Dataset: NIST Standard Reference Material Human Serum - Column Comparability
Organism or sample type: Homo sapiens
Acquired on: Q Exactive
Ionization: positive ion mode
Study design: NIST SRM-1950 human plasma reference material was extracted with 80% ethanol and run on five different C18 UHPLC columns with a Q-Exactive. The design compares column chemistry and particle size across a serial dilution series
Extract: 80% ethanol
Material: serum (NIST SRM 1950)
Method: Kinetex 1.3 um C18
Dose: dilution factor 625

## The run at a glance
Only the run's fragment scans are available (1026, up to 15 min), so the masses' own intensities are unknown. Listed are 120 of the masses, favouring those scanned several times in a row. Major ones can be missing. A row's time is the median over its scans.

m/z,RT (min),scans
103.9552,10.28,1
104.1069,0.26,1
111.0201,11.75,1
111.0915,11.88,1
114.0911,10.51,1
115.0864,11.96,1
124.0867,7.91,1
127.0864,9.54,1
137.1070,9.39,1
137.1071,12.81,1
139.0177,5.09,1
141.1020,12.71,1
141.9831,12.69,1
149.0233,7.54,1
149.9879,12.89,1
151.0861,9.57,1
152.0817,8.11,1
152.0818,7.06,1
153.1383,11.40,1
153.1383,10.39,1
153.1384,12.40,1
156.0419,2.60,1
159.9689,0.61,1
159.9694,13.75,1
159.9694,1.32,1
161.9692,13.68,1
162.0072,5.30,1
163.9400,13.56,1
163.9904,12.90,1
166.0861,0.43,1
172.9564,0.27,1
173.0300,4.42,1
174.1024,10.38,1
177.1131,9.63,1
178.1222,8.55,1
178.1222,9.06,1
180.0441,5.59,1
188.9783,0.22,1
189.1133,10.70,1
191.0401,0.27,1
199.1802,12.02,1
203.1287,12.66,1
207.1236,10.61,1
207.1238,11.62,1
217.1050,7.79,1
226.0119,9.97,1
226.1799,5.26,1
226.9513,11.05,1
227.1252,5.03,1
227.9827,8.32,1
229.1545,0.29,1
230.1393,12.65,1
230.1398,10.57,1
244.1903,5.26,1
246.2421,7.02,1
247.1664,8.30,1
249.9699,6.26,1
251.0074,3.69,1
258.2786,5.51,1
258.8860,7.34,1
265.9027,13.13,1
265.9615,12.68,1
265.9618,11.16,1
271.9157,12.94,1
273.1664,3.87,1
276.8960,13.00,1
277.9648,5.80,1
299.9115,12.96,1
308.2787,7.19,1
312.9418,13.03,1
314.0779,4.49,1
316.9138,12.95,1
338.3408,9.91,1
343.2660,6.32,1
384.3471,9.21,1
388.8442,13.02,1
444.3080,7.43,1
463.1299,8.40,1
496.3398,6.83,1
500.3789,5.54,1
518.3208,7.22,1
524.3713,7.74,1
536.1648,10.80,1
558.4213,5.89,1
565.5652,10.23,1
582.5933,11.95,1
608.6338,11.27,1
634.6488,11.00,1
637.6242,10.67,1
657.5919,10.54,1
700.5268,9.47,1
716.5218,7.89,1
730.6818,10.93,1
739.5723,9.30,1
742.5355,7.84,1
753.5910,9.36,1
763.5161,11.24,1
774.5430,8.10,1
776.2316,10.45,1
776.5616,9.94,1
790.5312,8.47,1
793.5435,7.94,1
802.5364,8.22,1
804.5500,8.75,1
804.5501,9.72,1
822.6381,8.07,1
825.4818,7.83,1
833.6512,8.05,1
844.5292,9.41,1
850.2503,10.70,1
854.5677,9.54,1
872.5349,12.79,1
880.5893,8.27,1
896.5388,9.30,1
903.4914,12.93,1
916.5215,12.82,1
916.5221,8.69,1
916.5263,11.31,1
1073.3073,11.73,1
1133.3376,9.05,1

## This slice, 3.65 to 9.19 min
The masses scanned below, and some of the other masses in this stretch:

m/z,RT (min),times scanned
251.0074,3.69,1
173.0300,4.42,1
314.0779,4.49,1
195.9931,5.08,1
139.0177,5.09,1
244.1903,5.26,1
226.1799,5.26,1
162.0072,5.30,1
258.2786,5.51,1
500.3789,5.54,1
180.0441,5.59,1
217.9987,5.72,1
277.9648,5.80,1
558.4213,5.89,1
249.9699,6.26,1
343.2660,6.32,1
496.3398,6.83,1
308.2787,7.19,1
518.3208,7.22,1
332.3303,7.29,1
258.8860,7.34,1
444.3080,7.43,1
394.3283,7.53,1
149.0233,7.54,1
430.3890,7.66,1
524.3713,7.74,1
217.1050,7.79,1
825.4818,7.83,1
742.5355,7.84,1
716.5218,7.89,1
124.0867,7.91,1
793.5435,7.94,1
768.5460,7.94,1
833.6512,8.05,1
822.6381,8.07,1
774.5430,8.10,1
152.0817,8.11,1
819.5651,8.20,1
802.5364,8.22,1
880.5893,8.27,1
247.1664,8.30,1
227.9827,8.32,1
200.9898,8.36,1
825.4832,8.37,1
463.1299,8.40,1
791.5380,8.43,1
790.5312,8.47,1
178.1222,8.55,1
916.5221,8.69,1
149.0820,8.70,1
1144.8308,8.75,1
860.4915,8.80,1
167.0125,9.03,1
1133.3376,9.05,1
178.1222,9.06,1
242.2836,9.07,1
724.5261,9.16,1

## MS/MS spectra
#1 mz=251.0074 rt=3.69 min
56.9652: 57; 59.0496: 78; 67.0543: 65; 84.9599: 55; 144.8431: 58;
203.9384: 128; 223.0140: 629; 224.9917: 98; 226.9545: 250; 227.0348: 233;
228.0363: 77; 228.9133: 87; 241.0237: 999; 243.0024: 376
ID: Mass differences fit CO to 223.0140.

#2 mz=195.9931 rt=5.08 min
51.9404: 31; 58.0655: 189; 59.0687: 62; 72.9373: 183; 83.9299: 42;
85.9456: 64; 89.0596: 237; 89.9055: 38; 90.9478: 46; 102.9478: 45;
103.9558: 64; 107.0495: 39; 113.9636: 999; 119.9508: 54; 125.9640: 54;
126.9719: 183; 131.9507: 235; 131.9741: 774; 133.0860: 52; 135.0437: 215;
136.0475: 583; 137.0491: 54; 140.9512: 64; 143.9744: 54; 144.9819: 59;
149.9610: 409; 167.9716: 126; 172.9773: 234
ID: Likely inorganic or metal-containing ion. (p = 0.80)

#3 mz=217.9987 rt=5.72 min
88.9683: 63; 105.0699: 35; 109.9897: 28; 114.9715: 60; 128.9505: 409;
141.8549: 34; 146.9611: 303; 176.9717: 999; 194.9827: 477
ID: Likely inorganic or metal-containing ion. (p = 0.80)

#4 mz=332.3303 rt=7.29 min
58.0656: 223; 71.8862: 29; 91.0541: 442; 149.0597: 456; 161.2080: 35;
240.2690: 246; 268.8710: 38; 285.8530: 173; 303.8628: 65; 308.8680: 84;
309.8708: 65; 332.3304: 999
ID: Composition C23H42N+; not identified further. (p = 0.98). Likely class: Benzene and substituted derivatives. This scan alone may not settle the call.
Peak formulas, by exact mass:
m/z 58.0656 C3H8N+
m/z 91.0541 C7H7+
m/z 240.2690 C16H34N+ loss of C7H8
m/z 332.3304 C23H42N+ (precursor)

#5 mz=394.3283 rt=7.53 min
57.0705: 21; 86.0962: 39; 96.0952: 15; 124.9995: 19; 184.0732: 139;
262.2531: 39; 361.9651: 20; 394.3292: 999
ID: Unknown.

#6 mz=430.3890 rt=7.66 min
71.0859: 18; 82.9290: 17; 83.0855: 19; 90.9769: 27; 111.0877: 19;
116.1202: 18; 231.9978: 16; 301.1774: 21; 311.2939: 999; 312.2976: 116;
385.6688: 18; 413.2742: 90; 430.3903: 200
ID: C25H52NO4+; most likely C25H52NO4 as [M]+. No structure assigned. (p = 0.81).
Peak formulas, by exact mass:
m/z 311.2939 C20H39O2+
m/z 430.3903 C25H52NO4+ (precursor)
Chance of each structure:
bis(2-hydroxyethyl)-methyl-(2-octadecanoyloxyethyl)azanium, CCCCCCCCCCCCCCCCCC(=O)OCC[N+](C)(CCO)CCO as [M]+ 0.54
2-(2-prop-2-enoxyethoxy)ethyl octadecanoate, C=CCOCCOCCOC(=O)CCCCCCCCCCCCCCCCC as [M+NH4]+ 0.04
2-[2-[2-(methylamino)ethoxy]ethoxy]ethyl octadecanoate, CCCCCCCCCCCCCCCCCC(=O)OCCOCCOCCNC as [M+H]+ 0.03
other 0.39

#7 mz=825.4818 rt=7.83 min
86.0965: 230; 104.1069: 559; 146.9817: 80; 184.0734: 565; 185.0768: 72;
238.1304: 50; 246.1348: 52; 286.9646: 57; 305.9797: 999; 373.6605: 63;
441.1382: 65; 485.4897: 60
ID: Unknown.

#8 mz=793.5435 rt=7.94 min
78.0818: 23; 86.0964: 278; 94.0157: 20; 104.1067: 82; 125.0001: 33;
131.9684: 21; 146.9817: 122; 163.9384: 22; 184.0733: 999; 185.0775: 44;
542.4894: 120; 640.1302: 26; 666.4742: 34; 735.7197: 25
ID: No annotation.

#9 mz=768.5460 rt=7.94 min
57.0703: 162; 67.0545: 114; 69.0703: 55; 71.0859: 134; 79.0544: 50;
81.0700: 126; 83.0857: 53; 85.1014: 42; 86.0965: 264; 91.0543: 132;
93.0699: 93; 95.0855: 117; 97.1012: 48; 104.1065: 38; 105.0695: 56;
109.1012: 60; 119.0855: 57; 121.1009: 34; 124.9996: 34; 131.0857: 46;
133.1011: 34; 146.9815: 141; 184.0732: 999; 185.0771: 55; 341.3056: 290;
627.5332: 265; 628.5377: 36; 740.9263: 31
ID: Not annotated.

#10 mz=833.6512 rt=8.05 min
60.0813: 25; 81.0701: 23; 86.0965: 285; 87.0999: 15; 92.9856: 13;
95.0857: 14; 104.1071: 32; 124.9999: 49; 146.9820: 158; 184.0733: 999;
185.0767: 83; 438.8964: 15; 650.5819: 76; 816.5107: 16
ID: Ion formula probably C47H91N2NaO6P+. (p = 0.67).
Peak formulas, by exact mass:
m/z 86.0965 C5H12N+
m/z 146.9820 C2H5NaO4P+

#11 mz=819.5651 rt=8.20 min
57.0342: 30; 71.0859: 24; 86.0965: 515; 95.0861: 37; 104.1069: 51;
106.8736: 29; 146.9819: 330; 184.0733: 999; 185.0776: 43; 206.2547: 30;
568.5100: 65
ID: Unknown.

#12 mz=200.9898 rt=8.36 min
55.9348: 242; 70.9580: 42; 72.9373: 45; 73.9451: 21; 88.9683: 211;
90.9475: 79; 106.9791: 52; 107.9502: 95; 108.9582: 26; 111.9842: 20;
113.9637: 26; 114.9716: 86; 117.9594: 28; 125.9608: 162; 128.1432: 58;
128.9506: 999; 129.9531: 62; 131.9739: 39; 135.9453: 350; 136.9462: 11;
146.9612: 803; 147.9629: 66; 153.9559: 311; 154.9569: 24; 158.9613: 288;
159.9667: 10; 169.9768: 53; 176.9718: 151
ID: Likely inorganic or metal-containing ion. (p = 0.80)

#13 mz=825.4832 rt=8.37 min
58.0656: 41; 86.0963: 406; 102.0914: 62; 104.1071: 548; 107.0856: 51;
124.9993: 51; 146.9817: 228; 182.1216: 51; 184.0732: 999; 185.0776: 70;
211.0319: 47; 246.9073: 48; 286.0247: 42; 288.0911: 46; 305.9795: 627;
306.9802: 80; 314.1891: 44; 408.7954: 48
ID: No annotation.

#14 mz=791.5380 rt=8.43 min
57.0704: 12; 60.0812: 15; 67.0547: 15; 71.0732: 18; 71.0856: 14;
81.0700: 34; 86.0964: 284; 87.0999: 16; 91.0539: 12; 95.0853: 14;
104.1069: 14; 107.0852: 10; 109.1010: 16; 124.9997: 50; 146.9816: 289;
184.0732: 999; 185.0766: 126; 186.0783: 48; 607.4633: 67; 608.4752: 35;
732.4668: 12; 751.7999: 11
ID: Ion formula probably C45H77NO8P+.

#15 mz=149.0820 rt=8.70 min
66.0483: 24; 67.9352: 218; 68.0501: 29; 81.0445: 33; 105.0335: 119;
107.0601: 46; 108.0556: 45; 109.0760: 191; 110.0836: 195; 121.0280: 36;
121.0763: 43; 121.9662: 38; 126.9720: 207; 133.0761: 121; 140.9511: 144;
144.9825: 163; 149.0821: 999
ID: Ion formula probably C7H9N4+.

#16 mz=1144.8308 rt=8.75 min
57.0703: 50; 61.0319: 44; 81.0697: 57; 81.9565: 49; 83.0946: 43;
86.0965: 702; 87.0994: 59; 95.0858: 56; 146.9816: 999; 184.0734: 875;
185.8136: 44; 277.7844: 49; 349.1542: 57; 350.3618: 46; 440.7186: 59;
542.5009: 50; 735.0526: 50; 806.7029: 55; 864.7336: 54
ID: No confident match or formula.

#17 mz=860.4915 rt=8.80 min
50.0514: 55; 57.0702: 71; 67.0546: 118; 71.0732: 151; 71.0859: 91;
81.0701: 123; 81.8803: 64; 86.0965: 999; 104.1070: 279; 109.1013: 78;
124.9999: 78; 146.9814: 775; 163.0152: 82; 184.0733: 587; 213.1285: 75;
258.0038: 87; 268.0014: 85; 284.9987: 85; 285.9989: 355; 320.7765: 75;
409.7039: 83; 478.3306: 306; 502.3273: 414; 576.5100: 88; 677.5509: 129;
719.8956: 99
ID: No annotation.

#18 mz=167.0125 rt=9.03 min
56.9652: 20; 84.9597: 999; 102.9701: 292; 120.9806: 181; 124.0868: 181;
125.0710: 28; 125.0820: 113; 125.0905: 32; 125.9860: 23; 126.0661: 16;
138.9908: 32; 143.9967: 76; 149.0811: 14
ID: Reads as calcium adduct ion (CaC5H7N2O2+). (p = 0.89)

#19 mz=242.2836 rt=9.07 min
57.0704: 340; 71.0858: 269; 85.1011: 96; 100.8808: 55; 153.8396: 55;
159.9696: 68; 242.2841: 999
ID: Composition C16H36N+; not identified further. (p = 1.00). Likely class: Organonitrogen compounds.
Peak formulas, by exact mass:
m/z 57.0704 C4H9+
m/z 71.0858 C5H11+
m/z 85.1011 C6H13+
m/z 242.2841 C16H36N+ (precursor)

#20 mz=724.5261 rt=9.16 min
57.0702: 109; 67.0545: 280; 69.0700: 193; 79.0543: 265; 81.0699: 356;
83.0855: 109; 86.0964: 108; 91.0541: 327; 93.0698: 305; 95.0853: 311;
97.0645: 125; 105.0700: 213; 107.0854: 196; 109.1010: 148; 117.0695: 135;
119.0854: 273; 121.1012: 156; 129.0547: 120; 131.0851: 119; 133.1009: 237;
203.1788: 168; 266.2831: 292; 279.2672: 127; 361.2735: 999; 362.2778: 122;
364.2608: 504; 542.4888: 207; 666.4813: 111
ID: Composition C41H75NO7P+; not identified further. (p = 1.00). Likely class: Glycerophospholipids.
Peak formulas, by exact mass:
m/z 57.0702 C4H9+
m/z 67.0545 C5H7+
m/z 69.0700 C5H9+
m/z 79.0543 C6H7+
m/z 81.0699 C6H9+
m/z 83.0855 C6H11+
m/z 86.0964 C5H12N+
m/z 91.0541 C7H7+
m/z 93.0698 C7H9+
m/z 95.0853 C7H11+
m/z 97.0645 C6H9O+
m/z 105.0700 C8H9+
m/z 107.0854 C8H11+
m/z 109.1010 C8H13+
m/z 117.0695 C9H9+
m/z 119.0854 C9H11+
m/z 121.1012 C9H13+
m/z 129.0547 C6H9O3+
m/z 131.0851 C10H11+
m/z 133.1009 C10H13+
m/z 203.1788 C15H23+
m/z 266.2831 C18H36N+
m/z 279.2672 C19H35O+
m/z 361.2735 C23H37O3+
m/z 666.4813 C38H69NO6P+ loss of C3H6O

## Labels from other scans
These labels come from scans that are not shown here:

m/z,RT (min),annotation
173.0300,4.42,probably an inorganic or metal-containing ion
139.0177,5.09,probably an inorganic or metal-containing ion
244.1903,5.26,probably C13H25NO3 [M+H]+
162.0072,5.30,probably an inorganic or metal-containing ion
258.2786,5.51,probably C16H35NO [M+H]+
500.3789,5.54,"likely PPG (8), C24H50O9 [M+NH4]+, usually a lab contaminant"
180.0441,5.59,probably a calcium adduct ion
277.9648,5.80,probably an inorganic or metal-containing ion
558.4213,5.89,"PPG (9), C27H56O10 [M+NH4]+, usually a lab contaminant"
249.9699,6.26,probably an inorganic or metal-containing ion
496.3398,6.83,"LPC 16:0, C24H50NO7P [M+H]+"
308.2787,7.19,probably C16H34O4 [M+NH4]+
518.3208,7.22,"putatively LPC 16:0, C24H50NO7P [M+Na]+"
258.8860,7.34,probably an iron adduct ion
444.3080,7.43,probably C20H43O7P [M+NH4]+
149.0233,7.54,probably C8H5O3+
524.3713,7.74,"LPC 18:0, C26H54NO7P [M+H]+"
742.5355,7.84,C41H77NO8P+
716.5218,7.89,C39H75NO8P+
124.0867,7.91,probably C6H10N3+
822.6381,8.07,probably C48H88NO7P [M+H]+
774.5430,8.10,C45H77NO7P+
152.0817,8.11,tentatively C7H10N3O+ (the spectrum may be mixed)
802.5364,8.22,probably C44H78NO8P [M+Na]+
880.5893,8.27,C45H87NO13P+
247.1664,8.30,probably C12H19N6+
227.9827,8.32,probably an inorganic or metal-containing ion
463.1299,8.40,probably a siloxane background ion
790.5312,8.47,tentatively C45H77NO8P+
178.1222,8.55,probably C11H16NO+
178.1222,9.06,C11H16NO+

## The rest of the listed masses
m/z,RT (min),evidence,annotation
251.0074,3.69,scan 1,unknown
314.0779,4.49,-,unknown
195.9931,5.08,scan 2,probably an inorganic or metal-containing ion
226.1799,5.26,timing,probably [M+H-H2O]+ of the molecule that gives 244.1903 (C13H25NO3)
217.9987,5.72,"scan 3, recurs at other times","probably an inorganic or metal-containing ion (perhaps background, or a peak's tail)"
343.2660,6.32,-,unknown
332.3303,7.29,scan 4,probably C23H42N+
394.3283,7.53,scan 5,unknown
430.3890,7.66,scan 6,probably C25H52NO4 [M]+
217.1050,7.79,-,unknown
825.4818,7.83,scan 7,unknown
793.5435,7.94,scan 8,unknown
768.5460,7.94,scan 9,unknown
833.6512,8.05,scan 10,tentatively C47H91N2NaO6P+
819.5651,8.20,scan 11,unknown
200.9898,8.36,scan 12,probably an inorganic or metal-containing ion
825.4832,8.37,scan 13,unknown
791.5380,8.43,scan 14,perhaps an isotope peak of C45H77NO8P+
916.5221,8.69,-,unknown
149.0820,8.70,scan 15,tentatively C7H9N4+
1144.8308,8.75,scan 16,unknown
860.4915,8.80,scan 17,unknown
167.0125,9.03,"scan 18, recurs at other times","probably a calcium adduct ion (perhaps background, or a peak's tail)"
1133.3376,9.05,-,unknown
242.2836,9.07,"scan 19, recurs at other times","C16H36N+ (perhaps background, or a peak's tail)"
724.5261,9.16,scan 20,C41H75NO7P+

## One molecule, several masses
- At 5.26 min, 2 masses probably come from one molecule, C13H25NO3: 244.1903 [M+H]+ and 226.1799 [M+H-H2O]+.